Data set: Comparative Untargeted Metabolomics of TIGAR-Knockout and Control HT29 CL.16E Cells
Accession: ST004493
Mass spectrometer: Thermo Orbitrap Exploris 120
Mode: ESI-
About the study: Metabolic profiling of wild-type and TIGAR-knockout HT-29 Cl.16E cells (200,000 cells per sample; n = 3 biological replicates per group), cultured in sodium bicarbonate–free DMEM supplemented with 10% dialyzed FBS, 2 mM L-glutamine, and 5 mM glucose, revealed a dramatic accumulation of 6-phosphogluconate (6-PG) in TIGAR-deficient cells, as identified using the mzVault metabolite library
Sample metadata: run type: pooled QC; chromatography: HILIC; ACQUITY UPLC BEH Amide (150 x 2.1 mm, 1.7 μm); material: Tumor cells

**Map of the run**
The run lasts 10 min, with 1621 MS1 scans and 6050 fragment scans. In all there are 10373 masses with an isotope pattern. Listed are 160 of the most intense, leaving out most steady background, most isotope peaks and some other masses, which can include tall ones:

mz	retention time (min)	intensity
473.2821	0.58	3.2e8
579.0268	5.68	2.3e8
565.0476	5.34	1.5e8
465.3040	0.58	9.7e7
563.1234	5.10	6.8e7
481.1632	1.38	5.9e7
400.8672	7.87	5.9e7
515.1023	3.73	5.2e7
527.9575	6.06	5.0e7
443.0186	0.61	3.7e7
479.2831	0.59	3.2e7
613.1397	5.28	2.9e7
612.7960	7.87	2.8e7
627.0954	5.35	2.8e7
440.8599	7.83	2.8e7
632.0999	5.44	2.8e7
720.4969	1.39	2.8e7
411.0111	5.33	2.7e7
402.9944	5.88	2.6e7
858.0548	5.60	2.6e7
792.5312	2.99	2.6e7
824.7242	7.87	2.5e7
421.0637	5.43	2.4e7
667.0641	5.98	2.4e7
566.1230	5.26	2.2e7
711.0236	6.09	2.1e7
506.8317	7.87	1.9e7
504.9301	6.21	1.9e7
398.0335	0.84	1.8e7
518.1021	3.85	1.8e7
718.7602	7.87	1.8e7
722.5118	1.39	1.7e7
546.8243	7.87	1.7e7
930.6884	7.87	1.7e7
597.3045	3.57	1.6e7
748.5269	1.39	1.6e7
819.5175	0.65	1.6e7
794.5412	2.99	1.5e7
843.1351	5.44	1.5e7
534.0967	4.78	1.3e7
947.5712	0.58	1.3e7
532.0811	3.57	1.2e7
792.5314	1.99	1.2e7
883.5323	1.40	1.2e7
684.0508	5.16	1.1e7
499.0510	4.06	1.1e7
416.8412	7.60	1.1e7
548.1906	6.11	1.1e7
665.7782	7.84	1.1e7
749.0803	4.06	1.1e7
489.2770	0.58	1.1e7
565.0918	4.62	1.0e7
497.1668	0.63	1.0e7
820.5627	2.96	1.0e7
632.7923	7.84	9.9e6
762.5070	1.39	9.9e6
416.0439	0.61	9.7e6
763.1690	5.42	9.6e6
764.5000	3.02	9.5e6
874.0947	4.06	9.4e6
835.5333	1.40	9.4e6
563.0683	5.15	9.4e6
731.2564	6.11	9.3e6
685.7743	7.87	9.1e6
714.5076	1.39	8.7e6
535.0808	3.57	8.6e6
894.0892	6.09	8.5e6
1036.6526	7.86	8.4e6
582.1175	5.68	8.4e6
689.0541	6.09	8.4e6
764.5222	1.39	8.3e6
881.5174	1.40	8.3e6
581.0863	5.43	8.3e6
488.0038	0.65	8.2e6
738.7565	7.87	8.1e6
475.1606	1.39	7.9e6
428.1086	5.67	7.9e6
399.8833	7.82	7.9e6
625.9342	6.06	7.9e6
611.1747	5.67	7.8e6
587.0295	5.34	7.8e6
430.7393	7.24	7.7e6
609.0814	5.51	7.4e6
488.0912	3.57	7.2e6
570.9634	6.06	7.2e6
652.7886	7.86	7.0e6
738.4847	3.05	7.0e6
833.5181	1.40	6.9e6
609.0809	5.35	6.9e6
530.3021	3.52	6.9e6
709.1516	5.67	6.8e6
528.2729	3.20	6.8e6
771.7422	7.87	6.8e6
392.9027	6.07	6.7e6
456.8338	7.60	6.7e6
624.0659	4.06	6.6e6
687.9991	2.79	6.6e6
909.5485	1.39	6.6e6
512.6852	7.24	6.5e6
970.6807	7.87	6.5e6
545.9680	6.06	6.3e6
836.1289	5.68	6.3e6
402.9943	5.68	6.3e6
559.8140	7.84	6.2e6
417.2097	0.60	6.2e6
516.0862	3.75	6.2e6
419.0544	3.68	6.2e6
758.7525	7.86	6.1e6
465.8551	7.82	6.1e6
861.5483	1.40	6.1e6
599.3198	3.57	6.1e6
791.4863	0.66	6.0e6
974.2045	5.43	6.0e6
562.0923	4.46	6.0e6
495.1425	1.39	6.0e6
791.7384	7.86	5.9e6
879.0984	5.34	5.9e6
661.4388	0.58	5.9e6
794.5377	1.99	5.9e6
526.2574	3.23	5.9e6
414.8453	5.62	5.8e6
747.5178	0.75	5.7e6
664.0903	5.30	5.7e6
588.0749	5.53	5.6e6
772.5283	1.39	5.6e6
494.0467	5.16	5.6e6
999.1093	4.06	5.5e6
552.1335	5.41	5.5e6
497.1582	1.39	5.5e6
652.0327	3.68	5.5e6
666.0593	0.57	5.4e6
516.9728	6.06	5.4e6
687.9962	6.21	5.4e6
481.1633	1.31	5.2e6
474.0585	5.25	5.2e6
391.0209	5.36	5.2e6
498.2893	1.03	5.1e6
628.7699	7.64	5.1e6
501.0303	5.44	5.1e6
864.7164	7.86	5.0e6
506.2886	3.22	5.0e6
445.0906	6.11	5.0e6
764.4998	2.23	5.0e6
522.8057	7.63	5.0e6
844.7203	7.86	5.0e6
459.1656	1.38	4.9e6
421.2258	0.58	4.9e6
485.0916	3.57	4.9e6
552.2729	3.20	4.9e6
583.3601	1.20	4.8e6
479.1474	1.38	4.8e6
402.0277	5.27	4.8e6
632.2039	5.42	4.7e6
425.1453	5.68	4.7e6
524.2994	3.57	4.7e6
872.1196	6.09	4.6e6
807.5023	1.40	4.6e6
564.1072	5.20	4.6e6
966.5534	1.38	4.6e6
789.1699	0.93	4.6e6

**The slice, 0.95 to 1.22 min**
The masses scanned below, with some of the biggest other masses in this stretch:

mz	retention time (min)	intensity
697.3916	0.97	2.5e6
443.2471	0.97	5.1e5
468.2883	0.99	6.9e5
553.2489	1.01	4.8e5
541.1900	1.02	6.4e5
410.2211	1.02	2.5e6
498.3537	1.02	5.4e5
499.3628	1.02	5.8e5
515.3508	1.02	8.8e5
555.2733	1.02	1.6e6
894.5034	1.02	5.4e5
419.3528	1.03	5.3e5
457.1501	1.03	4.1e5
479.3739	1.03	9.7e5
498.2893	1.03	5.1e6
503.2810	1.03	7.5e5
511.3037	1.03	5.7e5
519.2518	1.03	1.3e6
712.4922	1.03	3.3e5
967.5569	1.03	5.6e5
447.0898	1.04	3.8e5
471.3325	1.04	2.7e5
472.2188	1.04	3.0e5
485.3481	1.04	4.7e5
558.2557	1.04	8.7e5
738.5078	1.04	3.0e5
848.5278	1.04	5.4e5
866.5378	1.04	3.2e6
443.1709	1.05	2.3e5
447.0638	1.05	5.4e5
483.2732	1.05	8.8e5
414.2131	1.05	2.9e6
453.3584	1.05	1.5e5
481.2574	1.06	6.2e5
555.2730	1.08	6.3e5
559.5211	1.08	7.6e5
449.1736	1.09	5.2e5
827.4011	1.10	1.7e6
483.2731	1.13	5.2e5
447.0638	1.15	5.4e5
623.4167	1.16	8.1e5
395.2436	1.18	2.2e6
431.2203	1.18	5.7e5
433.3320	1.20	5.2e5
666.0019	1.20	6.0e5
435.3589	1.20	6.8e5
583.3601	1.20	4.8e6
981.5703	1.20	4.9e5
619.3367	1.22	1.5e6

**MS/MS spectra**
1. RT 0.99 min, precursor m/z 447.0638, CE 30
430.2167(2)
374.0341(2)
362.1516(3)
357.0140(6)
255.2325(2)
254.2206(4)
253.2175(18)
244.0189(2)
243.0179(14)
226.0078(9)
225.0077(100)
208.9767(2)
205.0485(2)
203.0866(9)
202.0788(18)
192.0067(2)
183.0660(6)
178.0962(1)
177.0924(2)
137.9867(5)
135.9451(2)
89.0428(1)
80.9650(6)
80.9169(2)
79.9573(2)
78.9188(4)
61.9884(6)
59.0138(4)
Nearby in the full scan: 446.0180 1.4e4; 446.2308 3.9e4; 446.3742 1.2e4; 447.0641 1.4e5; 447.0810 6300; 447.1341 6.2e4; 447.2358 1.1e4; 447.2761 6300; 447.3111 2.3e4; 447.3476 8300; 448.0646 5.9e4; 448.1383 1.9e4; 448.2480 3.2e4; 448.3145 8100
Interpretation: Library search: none. Candidate ion formulas, none certain: C21H14F3N2O4S- 0.37. The spectrum may be mixed.

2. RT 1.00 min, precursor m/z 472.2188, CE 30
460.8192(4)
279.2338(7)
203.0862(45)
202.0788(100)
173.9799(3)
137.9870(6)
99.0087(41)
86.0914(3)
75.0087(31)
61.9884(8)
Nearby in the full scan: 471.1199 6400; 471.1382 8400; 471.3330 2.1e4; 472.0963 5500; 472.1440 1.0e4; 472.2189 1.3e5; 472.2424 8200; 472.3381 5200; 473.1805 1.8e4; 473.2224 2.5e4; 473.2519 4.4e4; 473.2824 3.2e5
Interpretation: Level 4: C22H34NO10-.
Peak assignments: m/z 75.0087 C2H3O3- | m/z 99.0087 C4H3O3- | m/z 279.2338 C18H31O2-

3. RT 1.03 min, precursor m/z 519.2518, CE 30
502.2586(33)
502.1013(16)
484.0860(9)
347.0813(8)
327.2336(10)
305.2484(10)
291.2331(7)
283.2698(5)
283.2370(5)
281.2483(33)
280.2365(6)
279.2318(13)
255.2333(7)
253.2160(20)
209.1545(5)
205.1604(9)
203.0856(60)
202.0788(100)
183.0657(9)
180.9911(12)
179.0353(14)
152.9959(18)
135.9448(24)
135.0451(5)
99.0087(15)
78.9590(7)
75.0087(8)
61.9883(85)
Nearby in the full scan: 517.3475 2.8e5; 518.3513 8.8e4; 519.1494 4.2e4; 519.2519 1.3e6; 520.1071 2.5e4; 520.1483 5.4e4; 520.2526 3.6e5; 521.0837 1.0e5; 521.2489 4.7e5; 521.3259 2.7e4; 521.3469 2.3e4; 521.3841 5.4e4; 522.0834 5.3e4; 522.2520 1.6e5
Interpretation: Tentative composition C22H45ClO9P-. This ion alone may not settle the call.

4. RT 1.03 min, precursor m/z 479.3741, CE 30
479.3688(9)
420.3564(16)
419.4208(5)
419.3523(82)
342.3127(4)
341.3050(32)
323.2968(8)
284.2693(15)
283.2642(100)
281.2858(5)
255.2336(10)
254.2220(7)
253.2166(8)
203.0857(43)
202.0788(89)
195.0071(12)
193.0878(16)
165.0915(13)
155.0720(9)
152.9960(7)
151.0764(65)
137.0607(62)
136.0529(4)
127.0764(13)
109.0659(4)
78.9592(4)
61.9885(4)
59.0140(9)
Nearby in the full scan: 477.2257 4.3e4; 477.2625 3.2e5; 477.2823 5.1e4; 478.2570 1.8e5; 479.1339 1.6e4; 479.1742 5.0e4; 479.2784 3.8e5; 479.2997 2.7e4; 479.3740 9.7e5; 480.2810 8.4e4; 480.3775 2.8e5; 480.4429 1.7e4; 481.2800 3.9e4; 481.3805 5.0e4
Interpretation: Tentative composition C29H51O5-. (p = 0.84).
Peak assignments: m/z 59.0140 C2H3O2- | m/z 127.0764 C7H11O2- | m/z 137.0607 C8H9O2- | m/z 151.0764 C9H11O2- | m/z 155.0720 C8H11O3- | m/z 165.0915 C10H13O2- | m/z 193.0878 C11H13O3- | m/z 253.2166 C16H29O2- | m/z 255.2336 C16H31O2- | m/z 281.2858 C19H37O- | m/z 283.2642 C18H35O2- | m/z 323.2968 C21H39O2- | m/z 341.3050 C21H41O3- | m/z 419.3523 C27H47O3- (C2H4O2 lost) | m/z 479.3688 precursor

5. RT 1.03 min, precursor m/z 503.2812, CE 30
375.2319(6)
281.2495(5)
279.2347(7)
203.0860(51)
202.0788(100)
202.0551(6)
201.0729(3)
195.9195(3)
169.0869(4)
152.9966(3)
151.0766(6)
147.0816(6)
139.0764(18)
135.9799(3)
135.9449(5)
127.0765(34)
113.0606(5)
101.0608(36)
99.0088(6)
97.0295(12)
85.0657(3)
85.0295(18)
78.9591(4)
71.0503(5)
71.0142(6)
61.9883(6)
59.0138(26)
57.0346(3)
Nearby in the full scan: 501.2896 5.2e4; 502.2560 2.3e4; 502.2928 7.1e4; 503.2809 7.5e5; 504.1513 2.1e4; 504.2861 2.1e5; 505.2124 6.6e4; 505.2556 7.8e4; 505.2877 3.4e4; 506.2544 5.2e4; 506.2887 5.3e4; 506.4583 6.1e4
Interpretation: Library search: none. Candidate ion formulas, none certain: C32H39O5- 0.26.

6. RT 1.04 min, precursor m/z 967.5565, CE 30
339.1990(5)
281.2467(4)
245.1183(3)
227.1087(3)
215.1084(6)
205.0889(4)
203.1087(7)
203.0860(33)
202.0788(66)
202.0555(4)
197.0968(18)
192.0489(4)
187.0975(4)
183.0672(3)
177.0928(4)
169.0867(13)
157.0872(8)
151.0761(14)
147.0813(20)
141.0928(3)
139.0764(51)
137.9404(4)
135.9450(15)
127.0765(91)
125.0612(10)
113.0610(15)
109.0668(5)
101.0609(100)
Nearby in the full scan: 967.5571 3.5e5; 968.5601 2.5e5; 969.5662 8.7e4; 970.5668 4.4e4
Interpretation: Appears at about the same time as scan 3, and together they fit one molecule, C22H45O9P, as [M+Cl]- there and [2M-H]- here. Going by this scan only: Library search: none. No formula scored well.

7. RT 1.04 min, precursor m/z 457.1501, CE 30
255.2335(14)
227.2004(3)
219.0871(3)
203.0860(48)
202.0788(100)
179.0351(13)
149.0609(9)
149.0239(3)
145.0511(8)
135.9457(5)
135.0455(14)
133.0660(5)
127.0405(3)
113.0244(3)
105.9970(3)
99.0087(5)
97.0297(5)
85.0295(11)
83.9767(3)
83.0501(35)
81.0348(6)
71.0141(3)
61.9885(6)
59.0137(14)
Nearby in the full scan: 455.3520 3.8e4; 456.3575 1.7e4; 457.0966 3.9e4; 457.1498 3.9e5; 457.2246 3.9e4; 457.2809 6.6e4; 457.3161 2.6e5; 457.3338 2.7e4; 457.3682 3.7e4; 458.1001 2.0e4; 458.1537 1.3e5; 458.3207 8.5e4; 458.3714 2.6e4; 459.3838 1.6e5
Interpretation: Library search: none. Candidate ion formulas, none certain: C24H25O9- 0.92. If right, neutral C24H26O9, [M-H]-. Assuming C24H25O9-: assigned product ions: 179.0351 C9H7O4-, 149.0609 C9H9O2-, 145.0511 C6H9O4-, 135.0455 C8H7O2-, 133.0660 C9H9O-, 99.0087 C4H3O3-, 97.0297 C5H5O2-, 85.0295 C4H5O2-, 83.0501 C5H7O-, 81.0348 C5H5O-, 59.0137 C2H3O2-. The spectrum may be mixed.

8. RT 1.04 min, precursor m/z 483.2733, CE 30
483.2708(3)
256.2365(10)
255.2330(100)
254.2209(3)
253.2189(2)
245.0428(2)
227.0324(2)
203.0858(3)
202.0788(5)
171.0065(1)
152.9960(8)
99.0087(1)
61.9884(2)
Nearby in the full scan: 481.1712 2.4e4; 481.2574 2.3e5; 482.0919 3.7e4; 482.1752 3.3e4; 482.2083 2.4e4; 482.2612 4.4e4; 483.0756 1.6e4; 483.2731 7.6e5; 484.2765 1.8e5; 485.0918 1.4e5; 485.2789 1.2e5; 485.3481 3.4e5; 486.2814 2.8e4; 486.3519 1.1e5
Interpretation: Comes out with scan 3, and together they fit one molecule, C22H45O9P, as [M+Cl]- there and [M-H]- here. Lipid: LPG 16:0 (C22H45O9P, [M-H]-). Branching and the place of the chain on the backbone are not determined.
Peak assignments: m/z 152.9960 C3H6O5P- | m/z 255.2330 C16H31O2- | m/z 483.2708 precursor

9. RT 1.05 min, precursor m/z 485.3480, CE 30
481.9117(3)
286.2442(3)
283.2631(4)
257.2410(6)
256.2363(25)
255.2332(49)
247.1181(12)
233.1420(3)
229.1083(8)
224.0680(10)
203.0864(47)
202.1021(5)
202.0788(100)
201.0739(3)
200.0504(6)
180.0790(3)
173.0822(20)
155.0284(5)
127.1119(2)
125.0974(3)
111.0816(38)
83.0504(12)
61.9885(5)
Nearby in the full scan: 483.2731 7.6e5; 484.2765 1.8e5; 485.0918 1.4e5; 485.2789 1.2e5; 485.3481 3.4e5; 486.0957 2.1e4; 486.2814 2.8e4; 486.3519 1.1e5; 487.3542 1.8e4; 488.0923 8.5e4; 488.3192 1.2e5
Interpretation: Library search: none. No formula scored well.

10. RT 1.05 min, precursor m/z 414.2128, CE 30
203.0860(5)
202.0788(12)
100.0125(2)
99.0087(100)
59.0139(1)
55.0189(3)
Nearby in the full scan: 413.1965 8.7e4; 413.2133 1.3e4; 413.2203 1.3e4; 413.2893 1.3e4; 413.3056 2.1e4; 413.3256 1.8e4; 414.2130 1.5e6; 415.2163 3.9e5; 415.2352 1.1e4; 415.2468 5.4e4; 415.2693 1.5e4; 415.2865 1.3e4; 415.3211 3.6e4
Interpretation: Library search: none. Candidate ion formulas, none certain: C20H32NO8- 0.90. If right, neutral C20H33NO8, [M-H]-.

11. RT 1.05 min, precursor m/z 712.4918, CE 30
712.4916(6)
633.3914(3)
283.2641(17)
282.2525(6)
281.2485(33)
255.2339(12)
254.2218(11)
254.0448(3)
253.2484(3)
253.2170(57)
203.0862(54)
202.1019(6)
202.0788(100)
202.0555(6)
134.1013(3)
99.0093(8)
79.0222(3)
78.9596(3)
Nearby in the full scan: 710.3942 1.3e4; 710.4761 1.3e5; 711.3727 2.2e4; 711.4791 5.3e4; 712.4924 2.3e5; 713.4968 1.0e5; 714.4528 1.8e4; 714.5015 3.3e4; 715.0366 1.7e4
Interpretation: C39H71NO8P-; most likely C39H72NO8P as [M-H]-. No structure assigned. (p = 0.93).
Peak assignments: m/z 99.0093 C4H3O3- | m/z 253.2170 C16H29O2- | m/z 255.2339 C16H31O2- | m/z 281.2485 C18H33O2- | m/z 283.2641 C18H35O2- | m/z 712.4916 precursor

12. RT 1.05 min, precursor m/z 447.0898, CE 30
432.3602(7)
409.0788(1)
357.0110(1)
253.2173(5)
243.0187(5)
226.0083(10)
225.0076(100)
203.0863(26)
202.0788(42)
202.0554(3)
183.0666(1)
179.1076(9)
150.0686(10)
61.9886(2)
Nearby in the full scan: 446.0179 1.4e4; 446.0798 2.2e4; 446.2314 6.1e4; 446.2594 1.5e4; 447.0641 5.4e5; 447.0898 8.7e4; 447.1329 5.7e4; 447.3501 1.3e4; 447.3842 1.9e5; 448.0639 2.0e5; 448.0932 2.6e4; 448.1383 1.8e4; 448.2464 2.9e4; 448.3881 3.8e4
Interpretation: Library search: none. Candidate ion formulas, none certain: C17H23N2O8S2- 0.39; C20H20ClN4O4S- 0.32. The spectrum may be mixed.

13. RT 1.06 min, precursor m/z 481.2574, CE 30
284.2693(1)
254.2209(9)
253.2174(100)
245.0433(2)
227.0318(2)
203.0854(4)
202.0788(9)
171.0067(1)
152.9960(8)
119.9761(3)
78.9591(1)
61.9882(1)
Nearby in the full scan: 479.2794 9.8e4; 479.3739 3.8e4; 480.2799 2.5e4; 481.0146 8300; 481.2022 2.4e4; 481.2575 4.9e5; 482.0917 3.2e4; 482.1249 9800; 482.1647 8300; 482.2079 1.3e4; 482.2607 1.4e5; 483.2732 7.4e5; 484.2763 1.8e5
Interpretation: Fragments are those of a lysophosphatidylglycerol. Mass fits LPG 16:1, C22H43O9P, as [M-H]-.
Peak assignments: m/z 152.9960 C3H6O5P- | m/z 253.2174 C16H29O2-

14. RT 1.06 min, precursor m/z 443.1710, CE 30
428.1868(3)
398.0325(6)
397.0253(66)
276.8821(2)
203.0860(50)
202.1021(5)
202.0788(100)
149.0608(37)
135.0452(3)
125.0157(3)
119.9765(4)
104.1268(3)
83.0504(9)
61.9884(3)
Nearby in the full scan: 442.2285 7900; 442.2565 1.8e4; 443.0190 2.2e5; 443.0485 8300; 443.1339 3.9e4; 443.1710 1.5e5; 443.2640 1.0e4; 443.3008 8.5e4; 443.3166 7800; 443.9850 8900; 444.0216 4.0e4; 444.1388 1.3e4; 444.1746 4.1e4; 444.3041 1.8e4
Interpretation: Tentative composition C24H27O8-. (p = 0.55) The spectrum may be mixed.
Peak assignments: m/z 83.0504 C5H7O- | m/z 149.0608 C9H9O2-

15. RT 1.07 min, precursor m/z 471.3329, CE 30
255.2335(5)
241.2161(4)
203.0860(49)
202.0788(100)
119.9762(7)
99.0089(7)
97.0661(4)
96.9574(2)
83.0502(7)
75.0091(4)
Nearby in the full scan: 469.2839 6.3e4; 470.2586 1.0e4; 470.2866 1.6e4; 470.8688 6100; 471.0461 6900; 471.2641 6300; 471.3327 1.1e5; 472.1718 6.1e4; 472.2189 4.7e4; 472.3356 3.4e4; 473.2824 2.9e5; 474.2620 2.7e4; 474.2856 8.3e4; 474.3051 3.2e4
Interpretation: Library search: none. No formula scored well.

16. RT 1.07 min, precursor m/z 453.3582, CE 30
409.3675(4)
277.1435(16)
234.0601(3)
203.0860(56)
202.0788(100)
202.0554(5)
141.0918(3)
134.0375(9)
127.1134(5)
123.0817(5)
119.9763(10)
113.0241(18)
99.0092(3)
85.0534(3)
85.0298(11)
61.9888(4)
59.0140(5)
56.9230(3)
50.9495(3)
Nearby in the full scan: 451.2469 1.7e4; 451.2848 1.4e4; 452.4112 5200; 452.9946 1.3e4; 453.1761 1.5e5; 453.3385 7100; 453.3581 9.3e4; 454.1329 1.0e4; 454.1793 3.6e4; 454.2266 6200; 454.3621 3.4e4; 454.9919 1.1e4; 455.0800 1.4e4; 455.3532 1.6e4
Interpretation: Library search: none. No formula scored well. The spectrum may be mixed.

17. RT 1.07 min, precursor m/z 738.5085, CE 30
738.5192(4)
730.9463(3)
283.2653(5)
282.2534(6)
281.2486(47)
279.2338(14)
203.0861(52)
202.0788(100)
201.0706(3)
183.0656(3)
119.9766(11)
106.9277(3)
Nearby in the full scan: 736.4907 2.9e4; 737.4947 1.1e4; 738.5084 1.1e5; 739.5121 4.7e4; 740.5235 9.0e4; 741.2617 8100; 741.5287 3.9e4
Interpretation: C41H73NO8P-; most likely C41H74NO8P as [M-H]-. No structure assigned. (p = 0.79).
Peak assignments: m/z 279.2338 C18H31O2- | m/z 281.2486 C18H33O2- | m/z 283.2653 C18H35O2-

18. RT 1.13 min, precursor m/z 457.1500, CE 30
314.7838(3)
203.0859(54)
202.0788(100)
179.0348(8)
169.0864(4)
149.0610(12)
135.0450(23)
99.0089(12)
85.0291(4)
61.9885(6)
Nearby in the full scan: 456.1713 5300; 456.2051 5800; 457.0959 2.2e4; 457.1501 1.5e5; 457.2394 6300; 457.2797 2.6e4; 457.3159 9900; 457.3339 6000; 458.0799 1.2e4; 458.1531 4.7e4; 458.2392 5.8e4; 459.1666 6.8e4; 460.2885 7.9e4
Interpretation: Level 4: C24H26O9 | [M-H]-.
Peak assignments: m/z 85.0291 C4H5O2- | m/z 99.0089 C4H3O3- | m/z 135.0450 C8H7O2- | m/z 149.0610 C9H9O2- | m/z 179.0348 C9H7O4-

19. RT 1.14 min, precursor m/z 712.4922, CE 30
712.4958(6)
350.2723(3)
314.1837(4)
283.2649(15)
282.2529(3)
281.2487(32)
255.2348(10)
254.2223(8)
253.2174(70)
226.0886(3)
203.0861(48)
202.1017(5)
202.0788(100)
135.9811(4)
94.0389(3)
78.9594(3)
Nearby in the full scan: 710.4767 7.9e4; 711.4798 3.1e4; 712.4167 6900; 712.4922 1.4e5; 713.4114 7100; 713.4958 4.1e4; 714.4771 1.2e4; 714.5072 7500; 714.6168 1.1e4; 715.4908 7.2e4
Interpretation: C39H71NO8P-; most likely C39H72NO8P as [M-H]-. No structure assigned. (p = 0.93).
Peak assignments: m/z 135.9811 C2H3NO4P- | m/z 253.2174 C16H29O2- | m/z 281.2487 C18H33O2- | m/z 283.2649 C18H35O2- | m/z 712.4958 precursor

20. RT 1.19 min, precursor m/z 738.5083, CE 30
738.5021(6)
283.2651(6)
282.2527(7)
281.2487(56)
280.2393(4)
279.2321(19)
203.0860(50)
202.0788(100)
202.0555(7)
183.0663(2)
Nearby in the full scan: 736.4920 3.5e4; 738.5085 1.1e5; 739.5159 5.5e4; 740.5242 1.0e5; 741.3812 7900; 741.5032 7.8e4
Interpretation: C41H73NO8P-; most likely C41H74NO8P as [M-H]-. No structure assigned. (p = 0.79). Likely class: Glycerophospholipids.
Peak assignments: m/z 279.2321 C18H31O2- | m/z 281.2487 C18H33O2- | m/z 283.2651 C18H35O2- | m/z 738.5021 precursor

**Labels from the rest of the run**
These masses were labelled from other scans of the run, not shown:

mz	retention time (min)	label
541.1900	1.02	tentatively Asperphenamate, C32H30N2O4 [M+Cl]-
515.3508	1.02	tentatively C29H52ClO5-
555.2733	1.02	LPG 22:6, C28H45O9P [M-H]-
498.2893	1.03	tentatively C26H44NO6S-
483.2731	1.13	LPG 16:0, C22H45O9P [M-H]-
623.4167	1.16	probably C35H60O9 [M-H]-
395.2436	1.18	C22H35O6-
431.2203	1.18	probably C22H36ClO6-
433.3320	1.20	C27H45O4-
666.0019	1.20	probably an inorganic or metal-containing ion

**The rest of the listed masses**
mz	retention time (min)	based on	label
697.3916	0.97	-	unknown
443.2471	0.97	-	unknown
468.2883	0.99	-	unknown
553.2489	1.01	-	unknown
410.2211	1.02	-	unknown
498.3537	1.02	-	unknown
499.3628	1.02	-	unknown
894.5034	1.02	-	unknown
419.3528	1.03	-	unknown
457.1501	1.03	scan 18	probably C24H26O9 [M-H]-
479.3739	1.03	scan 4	tentatively C29H51O5-
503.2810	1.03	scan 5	unknown
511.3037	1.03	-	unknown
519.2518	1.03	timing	probably [M+Cl]- of the molecule that gives 483.2732 (LPG 16:0)
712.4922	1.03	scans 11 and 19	probably C39H72NO8P [M-H]-
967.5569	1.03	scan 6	unknown
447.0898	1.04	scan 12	unknown
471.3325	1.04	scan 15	unknown
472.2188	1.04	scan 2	C22H34NO10-
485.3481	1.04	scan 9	unknown
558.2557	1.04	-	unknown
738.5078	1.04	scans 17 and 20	probably C41H74NO8P [M-H]-
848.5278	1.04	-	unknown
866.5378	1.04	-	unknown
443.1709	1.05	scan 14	tentatively C24H27O8- (the spectrum may be mixed)
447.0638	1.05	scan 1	unknown
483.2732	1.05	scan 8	LPG 16:0, C22H45O9P [M-H]-
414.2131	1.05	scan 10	unknown
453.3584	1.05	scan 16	unknown
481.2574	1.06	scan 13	LPG 16:1, C22H43O9P [M-H]-
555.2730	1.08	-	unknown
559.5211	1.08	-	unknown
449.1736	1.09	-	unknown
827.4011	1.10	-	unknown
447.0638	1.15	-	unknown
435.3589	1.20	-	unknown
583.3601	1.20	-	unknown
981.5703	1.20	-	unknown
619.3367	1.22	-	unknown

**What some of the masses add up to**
- At 1.05 min, 2 masses probably come from one molecule, LPG 16:0 (C22H45O9P): 483.2732 [M-H]- and 519.2518 [M+Cl]-.